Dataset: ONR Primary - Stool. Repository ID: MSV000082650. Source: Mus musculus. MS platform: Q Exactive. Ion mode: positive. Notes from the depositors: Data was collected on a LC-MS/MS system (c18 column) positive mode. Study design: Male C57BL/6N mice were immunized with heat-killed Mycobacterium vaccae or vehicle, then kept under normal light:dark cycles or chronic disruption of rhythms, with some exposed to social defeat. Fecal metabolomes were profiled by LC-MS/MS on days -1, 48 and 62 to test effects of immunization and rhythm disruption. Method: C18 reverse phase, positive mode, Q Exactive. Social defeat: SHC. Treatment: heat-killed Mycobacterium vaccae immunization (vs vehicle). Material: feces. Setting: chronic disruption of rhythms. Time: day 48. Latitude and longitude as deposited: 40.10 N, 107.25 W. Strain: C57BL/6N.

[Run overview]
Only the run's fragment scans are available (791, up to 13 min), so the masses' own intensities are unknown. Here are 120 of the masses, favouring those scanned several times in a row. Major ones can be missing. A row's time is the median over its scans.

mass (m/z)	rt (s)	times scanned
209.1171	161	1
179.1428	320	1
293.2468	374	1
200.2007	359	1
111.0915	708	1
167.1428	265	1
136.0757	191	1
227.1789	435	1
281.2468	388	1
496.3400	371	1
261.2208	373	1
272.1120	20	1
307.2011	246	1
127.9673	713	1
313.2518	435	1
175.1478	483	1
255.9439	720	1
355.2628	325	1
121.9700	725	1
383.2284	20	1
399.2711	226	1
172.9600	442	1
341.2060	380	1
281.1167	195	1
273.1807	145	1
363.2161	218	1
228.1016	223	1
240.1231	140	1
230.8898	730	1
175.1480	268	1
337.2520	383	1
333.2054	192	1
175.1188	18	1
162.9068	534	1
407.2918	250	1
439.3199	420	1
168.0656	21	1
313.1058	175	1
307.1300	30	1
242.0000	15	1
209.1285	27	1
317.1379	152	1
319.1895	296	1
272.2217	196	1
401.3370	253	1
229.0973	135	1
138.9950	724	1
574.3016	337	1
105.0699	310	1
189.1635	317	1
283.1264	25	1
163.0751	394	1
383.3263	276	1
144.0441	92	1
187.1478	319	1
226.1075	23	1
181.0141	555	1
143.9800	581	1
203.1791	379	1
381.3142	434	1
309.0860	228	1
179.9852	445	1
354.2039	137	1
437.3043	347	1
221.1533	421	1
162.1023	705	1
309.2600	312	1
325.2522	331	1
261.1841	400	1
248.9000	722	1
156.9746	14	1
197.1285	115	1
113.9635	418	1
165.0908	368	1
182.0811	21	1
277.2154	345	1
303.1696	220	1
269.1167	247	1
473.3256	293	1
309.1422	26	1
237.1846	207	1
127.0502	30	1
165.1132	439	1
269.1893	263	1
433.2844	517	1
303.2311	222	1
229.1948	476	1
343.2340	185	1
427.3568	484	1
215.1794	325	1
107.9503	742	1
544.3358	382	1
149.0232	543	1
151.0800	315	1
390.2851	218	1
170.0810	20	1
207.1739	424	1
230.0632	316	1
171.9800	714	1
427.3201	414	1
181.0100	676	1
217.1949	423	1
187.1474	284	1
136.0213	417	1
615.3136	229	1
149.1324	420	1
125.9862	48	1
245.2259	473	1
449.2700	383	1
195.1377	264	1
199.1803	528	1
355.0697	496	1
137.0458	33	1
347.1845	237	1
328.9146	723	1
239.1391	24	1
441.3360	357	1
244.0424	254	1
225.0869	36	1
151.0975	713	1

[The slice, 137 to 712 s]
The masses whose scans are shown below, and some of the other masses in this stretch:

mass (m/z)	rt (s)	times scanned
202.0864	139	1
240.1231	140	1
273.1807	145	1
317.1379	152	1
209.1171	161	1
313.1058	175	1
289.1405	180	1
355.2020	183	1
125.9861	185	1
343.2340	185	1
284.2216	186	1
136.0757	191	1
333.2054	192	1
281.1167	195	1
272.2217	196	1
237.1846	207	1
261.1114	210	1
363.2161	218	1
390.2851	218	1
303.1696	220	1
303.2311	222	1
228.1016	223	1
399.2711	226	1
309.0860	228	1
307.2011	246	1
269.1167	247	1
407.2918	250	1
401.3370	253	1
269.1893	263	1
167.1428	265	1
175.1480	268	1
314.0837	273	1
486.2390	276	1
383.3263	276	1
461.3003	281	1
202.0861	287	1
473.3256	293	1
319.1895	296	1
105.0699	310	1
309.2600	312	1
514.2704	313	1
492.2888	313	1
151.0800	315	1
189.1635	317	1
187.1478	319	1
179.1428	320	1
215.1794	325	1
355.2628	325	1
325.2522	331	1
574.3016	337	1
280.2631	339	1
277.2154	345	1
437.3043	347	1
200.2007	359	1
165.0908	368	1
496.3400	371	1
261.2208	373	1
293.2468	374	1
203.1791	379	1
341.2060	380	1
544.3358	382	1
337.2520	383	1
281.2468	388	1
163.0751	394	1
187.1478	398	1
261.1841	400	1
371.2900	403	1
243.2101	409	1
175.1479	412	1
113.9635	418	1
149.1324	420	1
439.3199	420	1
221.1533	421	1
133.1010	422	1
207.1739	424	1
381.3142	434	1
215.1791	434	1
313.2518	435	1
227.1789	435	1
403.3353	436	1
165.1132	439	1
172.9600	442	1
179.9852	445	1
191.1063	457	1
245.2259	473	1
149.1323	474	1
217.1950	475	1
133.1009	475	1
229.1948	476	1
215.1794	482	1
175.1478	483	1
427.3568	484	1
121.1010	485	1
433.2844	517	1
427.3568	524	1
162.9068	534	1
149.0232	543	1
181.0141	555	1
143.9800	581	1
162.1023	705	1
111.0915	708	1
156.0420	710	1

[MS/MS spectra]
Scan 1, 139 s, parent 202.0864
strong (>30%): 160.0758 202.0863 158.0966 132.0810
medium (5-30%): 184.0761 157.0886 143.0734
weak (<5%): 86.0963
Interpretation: The ion is C12H12NO2+. Estimated probability 0.99.
Fragment ions:
- 132.0810: C9H10N+ (C3H2O2 lost)
- 158.0966: C11H12N+ (CO2 lost)
- 160.0758: C10H10NO+ (C2H2O lost)
- 184.0761: C12H10NO+ (H2O lost)
- 202.0863: C12H12NO2+ precursor

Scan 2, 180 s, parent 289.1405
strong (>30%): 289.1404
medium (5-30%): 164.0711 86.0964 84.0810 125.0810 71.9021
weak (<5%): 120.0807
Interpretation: Small ions: 120.0807 C8H10N+, 86.0964 C5H12N+, 84.0810 C5H10N+. Possible markers: 120.0807 (phenylalanine immonium), 86.0964 (leucine or isoleucine immonium), 84.0810 (lysine or pipecolate immonium). Formula: undetermined. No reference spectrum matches.

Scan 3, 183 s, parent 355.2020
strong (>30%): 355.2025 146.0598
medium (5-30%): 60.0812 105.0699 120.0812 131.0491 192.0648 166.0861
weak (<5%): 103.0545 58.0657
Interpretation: Likely formula C21H27N2O3 ([M]+, ion C21H27N2O3+). Estimated probability 0.91.
Candidates for C21H27N2O3 [M]+, with the chance of each:
- C[N+](C)(C)C(Cc1ccccc1)C(=O)NC(Cc1ccccc1)C(=O)O (in silico) 0.22
- other 0.78
Fragment ions:
- 58.0657: C3H8N+
- 60.0812: C3H10N+
- 103.0545: C8H7+
- 105.0699: C8H9+
- 120.0812: C8H10N+
- 131.0491: C9H7O+
- 146.0598: C9H8NO+
- 166.0861: C9H12NO2+ (C12H15NO lost)
- 192.0648: C10H10NO3+ (C11H17N lost)
- 355.2025: C21H27N2O3+ precursor

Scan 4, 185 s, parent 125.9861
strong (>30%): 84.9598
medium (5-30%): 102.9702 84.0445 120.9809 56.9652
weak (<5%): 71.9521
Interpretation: Reads as calcium adduct ion (CaC3H4NO2+). Estimated probability 0.65.

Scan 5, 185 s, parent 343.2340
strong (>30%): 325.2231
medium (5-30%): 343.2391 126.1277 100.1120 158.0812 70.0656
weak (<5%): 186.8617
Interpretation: Tentative composition C16H31N4O4+. A better scan would help confirm this. Estimated probability 0.88.
Fragment ions:
- 70.0656: C4H8N+
- 100.1120: C6H14N+
- 126.1277: C8H16N+
- 158.0812: C7H12NO3+ (C9H19N3O lost)
- 325.2231: C16H29N4O3+ (H2O lost)

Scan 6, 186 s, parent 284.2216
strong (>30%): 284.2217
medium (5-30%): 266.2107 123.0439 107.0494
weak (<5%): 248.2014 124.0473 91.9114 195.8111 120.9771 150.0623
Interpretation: Tentative composition C16H30NO3+. Estimated probability 0.80.
Candidates for C16H29NO3 [M+H]+, with the chance of each:
- CCCCC(C)C(O)C1CC(C)(O)C2CCCN2C1=O 0.14
- other 0.86
Fragment ions:
- 107.0494: C7H7O+
- 123.0439: C7H7O2+
- 248.2014: C16H26NO+ (2 H2O lost)
- 266.2107: C16H28NO2+ (H2O lost)
- 284.2217: C16H30NO3+ precursor

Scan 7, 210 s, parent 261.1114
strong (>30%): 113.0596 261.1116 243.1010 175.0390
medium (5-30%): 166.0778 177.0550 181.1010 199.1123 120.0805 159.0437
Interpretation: Formula only (level 4): ion C15H17O4+; adduct uncertain.
Fragment ions:
- 113.0596: C6H9O2+ (C9H8O2 lost)
- 159.0437: C10H7O2+ (C5H10O2 lost)
- 166.0778: C13H10+•
- 175.0390: C10H7O3+ (C5H10O lost)
- 177.0550: C10H9O3+ (C5H8O lost)
- 181.1010: C14H13+ (CH4O4 lost)
- 199.1123: C14H15O+ (CH2O3 lost)
- 243.1010: C15H15O3+ (H2O lost)
- 261.1116: C15H17O4+ precursor

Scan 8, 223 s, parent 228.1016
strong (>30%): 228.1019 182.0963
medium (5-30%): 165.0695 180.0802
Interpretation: The ion is C14H14NO2+. Estimated probability 1.00.
Fragment ions:
- 165.0695: C13H9+ (CH5NO2 lost)
- 180.0802: C13H10N+ (CH4O2 lost)
- 182.0963: C13H12N+ (CH2O2 lost)
- 228.1019: C14H14NO2+ precursor

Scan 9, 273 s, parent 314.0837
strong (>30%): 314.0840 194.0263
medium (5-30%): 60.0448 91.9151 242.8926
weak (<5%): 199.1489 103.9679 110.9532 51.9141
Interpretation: Small ions: 60.0448 C2H6NO+. Ranked ion formulas (unconfirmed): C17H16NO3S+, score 0.31. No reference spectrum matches.

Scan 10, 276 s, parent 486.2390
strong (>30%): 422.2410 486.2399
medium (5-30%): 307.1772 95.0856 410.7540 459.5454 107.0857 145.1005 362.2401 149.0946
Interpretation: Small ions: 145.1005 C11H13+, 107.0857 C8H11+, 95.0856 C7H11+. Ranked ion formulas (unconfirmed): C24H37N3NaO4S+, score 0.10. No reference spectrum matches.

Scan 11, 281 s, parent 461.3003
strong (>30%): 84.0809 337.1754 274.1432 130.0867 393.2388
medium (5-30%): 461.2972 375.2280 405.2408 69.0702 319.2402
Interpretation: Likely formula C26H40N2O5 ([M+H]+, ion C26H41N2O5+). Estimated probability 0.87.
Fragment ions:
- 69.0702: C5H9+
- 84.0809: C5H10N+
- 130.0867: C6H12NO2+
- 274.1432: C16H20NO3+ (C10H21NO2 lost)
- 337.1754: C17H25N2O5+ (C9H16 lost)
- 375.2280: C21H31N2O4+ (C5H10O lost)
- 393.2388: C21H33N2O5+ (C5H8 lost)
- 461.2972: C26H41N2O5+ precursor

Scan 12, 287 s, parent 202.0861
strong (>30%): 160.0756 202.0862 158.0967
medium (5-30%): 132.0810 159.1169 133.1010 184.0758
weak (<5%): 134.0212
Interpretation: The ion is C12H12NO2+. Estimated probability 0.99.
Fragment ions:
- 132.0810: C9H10N+ (C3H2O2 lost)
- 158.0967: C11H12N+ (CO2 lost)
- 160.0756: C10H10NO+ (C2H2O lost)
- 184.0758: C12H10NO+ (H2O lost)
- 202.0862: C12H12NO2+ precursor

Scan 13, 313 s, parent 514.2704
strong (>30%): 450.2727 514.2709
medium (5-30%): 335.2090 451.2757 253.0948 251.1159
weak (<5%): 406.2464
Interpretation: Ranked ion formulas (unconfirmed): C26H41N3NaO4S+, score 0.16. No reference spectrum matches.

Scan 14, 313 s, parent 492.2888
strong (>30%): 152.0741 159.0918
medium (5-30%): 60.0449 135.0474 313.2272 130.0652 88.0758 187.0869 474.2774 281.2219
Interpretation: Tentative composition C26H42N3O4S+. Estimated probability 0.57.
Candidates for C26H41N3O4S [M+H]+, with the chance of each:
- CCCCCCCCCC(=O)NC(Cc1c[nH]c2ccccc12)C(=O)NC(CO)CCS(C)=O (in silico) 0.17
- other 0.83
Fragment ions:
- 60.0449: C2H6NO+
- 88.0758: C4H10NO+
- 130.0652: C9H8N+
- 135.0474: C5H11O2S+
- 152.0741: C5H14NO2S+
- 159.0918: C10H11N2+
- 187.0869: C11H11N2O+
- 281.2219: C16H29N2O2+
- 313.2272: C20H29N2O+ (C6H13NO3S lost)
- 474.2774: C26H40N3O3S+ (H2O lost)

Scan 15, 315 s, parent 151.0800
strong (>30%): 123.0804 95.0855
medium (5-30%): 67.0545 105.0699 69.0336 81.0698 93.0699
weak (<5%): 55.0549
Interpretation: Formula: undetermined. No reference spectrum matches.

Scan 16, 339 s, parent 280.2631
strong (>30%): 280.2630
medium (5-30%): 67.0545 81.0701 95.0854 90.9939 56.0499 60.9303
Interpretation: Likely formula C18H33NO ([M+H]+, ion C18H34NO+). Estimated probability 0.83.
Fragment ions:
- 56.0499: C3H6N+
- 67.0545: C5H7+
- 81.0701: C6H9+ (C12H25NO lost)
- 95.0854: C7H11+ (C11H23NO lost)
- 280.2630: C18H34NO+ precursor

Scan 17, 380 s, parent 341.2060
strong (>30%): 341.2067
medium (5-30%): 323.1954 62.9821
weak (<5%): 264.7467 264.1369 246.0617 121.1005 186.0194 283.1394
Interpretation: Losses from the precursor: H2O to 323.1954. Small ions: 121.1005 C9H13+. Formula: undetermined. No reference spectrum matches.

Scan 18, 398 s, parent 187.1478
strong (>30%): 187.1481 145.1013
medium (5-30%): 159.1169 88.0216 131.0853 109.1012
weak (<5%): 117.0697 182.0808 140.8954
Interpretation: The ion is C14H19+. Estimated probability 1.00.
Fragment ions:
- 109.1012: C8H13+ (C6H6 lost)
- 117.0697: C9H9+ (C5H10 lost)
- 131.0853: C10H11+ (C4H8 lost)
- 145.1013: C11H13+ (C3H6 lost)
- 159.1169: C12H15+ (C2H4 lost)
- 187.1481: C14H19+ precursor

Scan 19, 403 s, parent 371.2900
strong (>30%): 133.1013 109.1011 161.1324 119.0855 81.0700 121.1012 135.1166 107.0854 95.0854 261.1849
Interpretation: Small ions: 161.1324 C12H17+, 135.1166 C10H15+, 133.1013 C10H13+, 121.1012 C9H13+, 119.0855 C9H11+, 109.1011 C8H13+, 107.0854 C8H11+, 95.0854 C7H11+, 81.0700 C6H9+. Formula: undetermined. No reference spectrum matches.

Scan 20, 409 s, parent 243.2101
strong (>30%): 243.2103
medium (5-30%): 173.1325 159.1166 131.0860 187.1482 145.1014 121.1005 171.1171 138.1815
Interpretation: The ion is C18H27+. Estimated probability 1.00.
Candidates for C18H26 [M+H]+, with the chance of each:
- octadeca-8,10-dien-6,12-diyne, CCCCCC#CC=CC=CC#CCCCCC 0.10
- other 0.90
Fragment ions:
- 121.1005: C9H13+ (C9H14 lost)
- 131.0860: C10H11+ (C8H16 lost)
- 145.1014: C11H13+ (C7H14 lost)
- 159.1166: C12H15+ (C6H12 lost)
- 171.1171: C13H15+ (C5H12 lost)
- 173.1325: C13H17+ (C5H10 lost)
- 187.1482: C14H19+ (C4H8 lost)
- 243.2103: C18H27+ precursor

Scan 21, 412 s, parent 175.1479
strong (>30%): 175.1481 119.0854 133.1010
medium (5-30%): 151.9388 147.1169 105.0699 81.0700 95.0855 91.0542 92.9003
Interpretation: The ion is C13H19+. Estimated probability 1.00.
Fragment ions:
- 81.0700: C6H9+ (C7H10 lost)
- 91.0542: C7H7+ (C6H12 lost)
- 95.0855: C7H11+ (C6H8 lost)
- 105.0699: C8H9+ (C5H10 lost)
- 119.0854: C9H11+ (C4H8 lost)
- 133.1010: C10H13+ (C3H6 lost)
- 147.1169: C11H15+ (C2H4 lost)
- 175.1481: C13H19+ precursor

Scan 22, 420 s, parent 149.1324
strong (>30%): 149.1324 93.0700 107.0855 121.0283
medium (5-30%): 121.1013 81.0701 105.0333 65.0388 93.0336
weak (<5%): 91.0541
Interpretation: The ion is C11H17+. Estimated probability 1.00.
Fragment ions:
- 65.0388: C5H5+ (C6H12 lost)
- 81.0701: C6H9+ (C5H8 lost)
- 91.0541: C7H7+ (C4H10 lost)
- 93.0700: C7H9+ (C4H8 lost)
- 107.0855: C8H11+ (C3H6 lost)
- 121.1013: C9H13+ (C2H4 lost)
- 149.1324: C11H17+ precursor

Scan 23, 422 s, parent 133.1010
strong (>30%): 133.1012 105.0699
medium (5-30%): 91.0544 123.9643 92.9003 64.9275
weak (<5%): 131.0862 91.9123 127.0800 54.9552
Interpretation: The ion is C10H13+. Estimated probability 1.00.
Fragment ions:
- 91.0544: C7H7+ (C3H6 lost)
- 105.0699: C8H9+ (C2H4 lost)
- 133.1012: C10H13+ precursor

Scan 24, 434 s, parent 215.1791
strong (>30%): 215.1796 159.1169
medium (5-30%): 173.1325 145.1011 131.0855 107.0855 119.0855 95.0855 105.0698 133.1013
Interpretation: The ion is C16H23+. Estimated probability 1.00.
Fragment ions:
- 95.0855: C7H11+ (C9H12 lost)
- 105.0698: C8H9+ (C8H14 lost)
- 107.0855: C8H11+ (C8H12 lost)
- 119.0855: C9H11+ (C7H12 lost)
- 131.0855: C10H11+ (C6H12 lost)
- 133.1013: C10H13+ (C6H10 lost)
- 145.1011: C11H13+ (C5H10 lost)
- 159.1169: C12H15+ (C4H8 lost)
- 173.1325: C13H17+ (C3H6 lost)
- 215.1796: C16H23+ precursor

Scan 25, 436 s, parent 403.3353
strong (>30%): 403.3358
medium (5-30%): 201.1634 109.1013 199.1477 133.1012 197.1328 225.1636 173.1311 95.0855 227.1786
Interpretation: Tentative composition C30H43+. Estimated probability 0.62.
Fragment ions:
- 95.0855: C7H11+
- 109.1013: C8H13+
- 133.1012: C10H13+
- 197.1328: C15H17+
- 199.1477: C15H19+
- 201.1634: C15H21+
- 225.1636: C17H21+ (C13H22 lost)
- 227.1786: C17H23+ (C13H20 lost)
- 403.3358: C30H43+ precursor

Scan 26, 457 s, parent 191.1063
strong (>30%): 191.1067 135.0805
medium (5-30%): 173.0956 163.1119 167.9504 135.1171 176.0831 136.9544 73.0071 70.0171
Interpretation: The ion is C12H15O2+. Estimated probability 1.00.
Fragment ions:
- 135.0805: C9H11O+ (C3H4O lost)
- 135.1171: C10H15+ (C2O2 lost)
- 163.1119: C11H15O+ (CO lost)
- 173.0956: C12H13O+ (H2O lost)
- 176.0831: C11H12O2+•
- 191.1067: C12H15O2+ precursor

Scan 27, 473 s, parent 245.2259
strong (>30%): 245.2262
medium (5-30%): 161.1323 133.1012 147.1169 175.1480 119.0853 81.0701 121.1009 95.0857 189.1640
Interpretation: The ion is C18H29+. Estimated probability 1.00.
Fragment ions:
- 81.0701: C6H9+ (C12H20 lost)
- 95.0857: C7H11+ (C11H18 lost)
- 119.0853: C9H11+ (C9H18 lost)
- 121.1009: C9H13+ (C9H16 lost)
- 133.1012: C10H13+ (C8H16 lost)
- 147.1169: C11H15+ (C7H14 lost)
- 161.1323: C12H17+ (C6H12 lost)
- 175.1480: C13H19+ (C5H10 lost)
- 189.1640: C14H21+ (C4H8 lost)
- 245.2262: C18H29+ precursor

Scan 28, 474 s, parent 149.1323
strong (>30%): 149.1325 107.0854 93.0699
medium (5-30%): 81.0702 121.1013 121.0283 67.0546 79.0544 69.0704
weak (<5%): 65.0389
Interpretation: The ion is C11H17+. Estimated probability 1.00.
Fragment ions:
- 65.0389: C5H5+ (C6H12 lost)
- 67.0546: C5H7+ (C6H10 lost)
- 69.0704: C5H9+ (C6H8 lost)
- 79.0544: C6H7+ (C5H10 lost)
- 81.0702: C6H9+ (C5H8 lost)
- 93.0699: C7H9+ (C4H8 lost)
- 107.0854: C8H11+ (C3H6 lost)
- 121.1013: C9H13+ (C2H4 lost)
- 149.1325: C11H17+ precursor

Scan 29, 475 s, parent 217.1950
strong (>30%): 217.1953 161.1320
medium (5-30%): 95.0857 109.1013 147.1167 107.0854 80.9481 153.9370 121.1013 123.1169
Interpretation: The ion is C16H25+. Estimated probability 1.00.
Fragment ions:
- 95.0857: C7H11+ (C9H14 lost)
- 107.0854: C8H11+ (C8H14 lost)
- 109.1013: C8H13+ (C8H12 lost)
- 121.1013: C9H13+ (C7H12 lost)
- 123.1169: C9H15+ (C7H10 lost)
- 147.1167: C11H15+ (C5H10 lost)
- 161.1320: C12H17+ (C4H8 lost)
- 217.1953: C16H25+ precursor

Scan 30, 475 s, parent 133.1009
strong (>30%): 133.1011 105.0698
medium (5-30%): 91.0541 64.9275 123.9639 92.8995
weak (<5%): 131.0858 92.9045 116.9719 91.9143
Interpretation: The ion is C10H13+. Estimated probability 1.00.
Fragment ions:
- 91.0541: C7H7+ (C3H6 lost)
- 105.0698: C8H9+ (C2H4 lost)
- 133.1011: C10H13+ precursor

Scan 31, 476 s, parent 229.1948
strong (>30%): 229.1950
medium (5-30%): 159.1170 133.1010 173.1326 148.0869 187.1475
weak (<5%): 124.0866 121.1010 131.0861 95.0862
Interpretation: The ion is C17H25+. Estimated probability 0.99.
Fragment ions:
- 95.0862: C7H11+ (C10H14 lost)
- 121.1010: C9H13+ (C8H12 lost)
- 131.0861: C10H11+ (C7H14 lost)
- 133.1010: C10H13+ (C7H12 lost)
- 159.1170: C12H15+ (C5H10 lost)
- 173.1326: C13H17+ (C4H8 lost)
- 187.1475: C14H19+ (C3H6 lost)
- 229.1950: C17H25+ precursor

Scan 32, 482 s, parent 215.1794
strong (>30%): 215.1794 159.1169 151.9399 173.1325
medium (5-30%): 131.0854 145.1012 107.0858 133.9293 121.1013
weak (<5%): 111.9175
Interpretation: The ion is C16H23+. Estimated probability 1.00.
Fragment ions:
- 107.0858: C8H11+ (C8H12 lost)
- 121.1013: C9H13+ (C7H10 lost)
- 131.0854: C10H11+ (C6H12 lost)
- 145.1012: C11H13+ (C5H10 lost)
- 159.1169: C12H15+ (C4H8 lost)
- 173.1325: C13H17+ (C3H6 lost)
- 215.1794: C16H23+ precursor

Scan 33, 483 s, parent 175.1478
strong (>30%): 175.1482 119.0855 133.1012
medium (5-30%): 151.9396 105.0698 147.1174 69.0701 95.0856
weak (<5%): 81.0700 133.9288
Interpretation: The ion is C13H19+. Estimated probability 1.00.
Candidates for C13H20O [M+H-H2O]+, with the chance of each:
- 2,5,5-trimethyl-1,3,6,7-tetrahydronaphthalen-2-ol, CC1(O)CC=C2C(=CCCC2(C)C)C1 0.12
- CC1=CC2=CC(O)CC(C)(C)C2CC1 (in silico) 0.03
- other 0.85
Fragment ions:
- 69.0701: C5H9+ (C8H10 lost)
- 81.0700: C6H9+ (C7H10 lost)
- 95.0856: C7H11+ (C6H8 lost)
- 105.0698: C8H9+ (C5H10 lost)
- 119.0855: C9H11+ (C4H8 lost)
- 133.1012: C10H13+ (C3H6 lost)
- 147.1174: C11H15+ (C2H4 lost)
- 175.1482: C13H19+ precursor

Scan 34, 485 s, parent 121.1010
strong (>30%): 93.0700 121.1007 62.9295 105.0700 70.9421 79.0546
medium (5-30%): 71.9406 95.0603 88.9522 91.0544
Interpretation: The ion is C9H13+. Estimated probability 0.99.
Fragment ions:
- 79.0546: C6H7+ (C3H6 lost)
- 91.0544: C7H7+ (C2H6 lost)
- 93.0700: C7H9+ (C2H4 lost)
- 105.0700: C8H9+ (CH4 lost)
- 121.1007: C9H13+ precursor

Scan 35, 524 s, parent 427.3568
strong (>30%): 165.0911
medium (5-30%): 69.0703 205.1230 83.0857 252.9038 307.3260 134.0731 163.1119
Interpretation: The ion is C29H47O2+. Estimated probability 0.99.
Fragment ions:
- 69.0703: C5H9+
- 83.0857: C6H11+
- 163.1119: C11H15O+
- 165.0911: C10H13O2+
- 205.1230: C13H17O2+

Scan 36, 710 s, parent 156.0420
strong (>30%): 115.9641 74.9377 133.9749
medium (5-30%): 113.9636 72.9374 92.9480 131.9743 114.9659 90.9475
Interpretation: Likely inorganic or metal-containing ion. Estimated probability 0.80.

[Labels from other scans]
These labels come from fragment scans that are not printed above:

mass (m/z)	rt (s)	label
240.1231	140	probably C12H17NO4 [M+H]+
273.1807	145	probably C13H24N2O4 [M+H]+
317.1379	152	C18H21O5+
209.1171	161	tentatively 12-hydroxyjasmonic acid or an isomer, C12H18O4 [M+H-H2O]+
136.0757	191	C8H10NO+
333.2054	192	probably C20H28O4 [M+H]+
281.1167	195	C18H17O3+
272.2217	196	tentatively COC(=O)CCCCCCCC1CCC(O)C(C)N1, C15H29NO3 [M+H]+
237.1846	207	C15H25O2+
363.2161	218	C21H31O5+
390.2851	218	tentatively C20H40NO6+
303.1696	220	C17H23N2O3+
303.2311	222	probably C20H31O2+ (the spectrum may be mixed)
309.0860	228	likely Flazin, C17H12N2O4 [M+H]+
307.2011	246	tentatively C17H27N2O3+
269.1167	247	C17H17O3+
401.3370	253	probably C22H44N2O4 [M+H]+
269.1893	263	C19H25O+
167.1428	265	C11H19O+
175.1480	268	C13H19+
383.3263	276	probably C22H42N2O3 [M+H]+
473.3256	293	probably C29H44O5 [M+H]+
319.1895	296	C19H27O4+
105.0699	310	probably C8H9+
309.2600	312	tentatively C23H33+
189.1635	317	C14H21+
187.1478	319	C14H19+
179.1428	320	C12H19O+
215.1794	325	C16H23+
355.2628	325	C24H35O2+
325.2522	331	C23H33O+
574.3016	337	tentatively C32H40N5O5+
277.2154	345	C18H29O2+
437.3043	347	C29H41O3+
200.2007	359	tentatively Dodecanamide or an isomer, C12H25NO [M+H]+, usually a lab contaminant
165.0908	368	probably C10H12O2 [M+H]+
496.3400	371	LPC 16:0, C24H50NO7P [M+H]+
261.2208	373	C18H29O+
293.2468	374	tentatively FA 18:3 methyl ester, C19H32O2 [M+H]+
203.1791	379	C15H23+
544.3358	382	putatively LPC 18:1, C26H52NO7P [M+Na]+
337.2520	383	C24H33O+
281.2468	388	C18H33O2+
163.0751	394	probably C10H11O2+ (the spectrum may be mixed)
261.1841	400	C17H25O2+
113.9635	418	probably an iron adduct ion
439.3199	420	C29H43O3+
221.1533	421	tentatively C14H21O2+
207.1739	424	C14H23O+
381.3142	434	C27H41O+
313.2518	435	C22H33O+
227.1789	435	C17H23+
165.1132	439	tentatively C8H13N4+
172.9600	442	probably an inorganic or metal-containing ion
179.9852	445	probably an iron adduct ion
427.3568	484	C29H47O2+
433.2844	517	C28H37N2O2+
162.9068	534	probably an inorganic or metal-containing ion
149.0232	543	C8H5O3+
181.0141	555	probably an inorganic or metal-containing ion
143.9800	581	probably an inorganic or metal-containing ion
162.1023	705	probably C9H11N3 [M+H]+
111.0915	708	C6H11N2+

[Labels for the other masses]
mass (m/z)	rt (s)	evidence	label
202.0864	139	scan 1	C12H12NO2+
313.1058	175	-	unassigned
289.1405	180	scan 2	unassigned
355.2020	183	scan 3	probably C21H27N2O3 [M]+
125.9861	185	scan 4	probably a calcium adduct ion
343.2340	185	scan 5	tentatively C16H31N4O4+
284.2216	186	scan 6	tentatively C16H30NO3+
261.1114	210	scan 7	C15H17O4+
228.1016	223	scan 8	C14H14NO2+
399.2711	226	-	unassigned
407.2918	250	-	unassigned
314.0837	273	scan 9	unassigned
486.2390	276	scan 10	unassigned
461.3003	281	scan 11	probably C26H40N2O5 [M+H]+
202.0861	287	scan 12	C12H12NO2+
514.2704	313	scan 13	unassigned
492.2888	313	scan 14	tentatively C26H42N3O4S+
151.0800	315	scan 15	unassigned
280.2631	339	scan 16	probably C18H33NO [M+H]+
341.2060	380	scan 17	unassigned
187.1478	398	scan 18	C14H19+
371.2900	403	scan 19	unassigned
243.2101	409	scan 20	C18H27+
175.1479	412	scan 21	C13H19+
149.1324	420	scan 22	C11H17+
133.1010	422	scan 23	C10H13+
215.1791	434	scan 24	C16H23+
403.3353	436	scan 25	tentatively C30H43+
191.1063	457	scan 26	C12H15O2+
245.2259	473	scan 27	C18H29+
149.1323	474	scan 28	C11H17+
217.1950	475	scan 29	C16H25+
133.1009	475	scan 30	C10H13+
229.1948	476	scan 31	C17H25+
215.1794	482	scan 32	C16H23+
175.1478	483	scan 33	C13H19+
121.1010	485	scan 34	C9H13+
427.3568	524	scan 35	C29H47O2+
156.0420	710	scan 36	probably an inorganic or metal-containing ion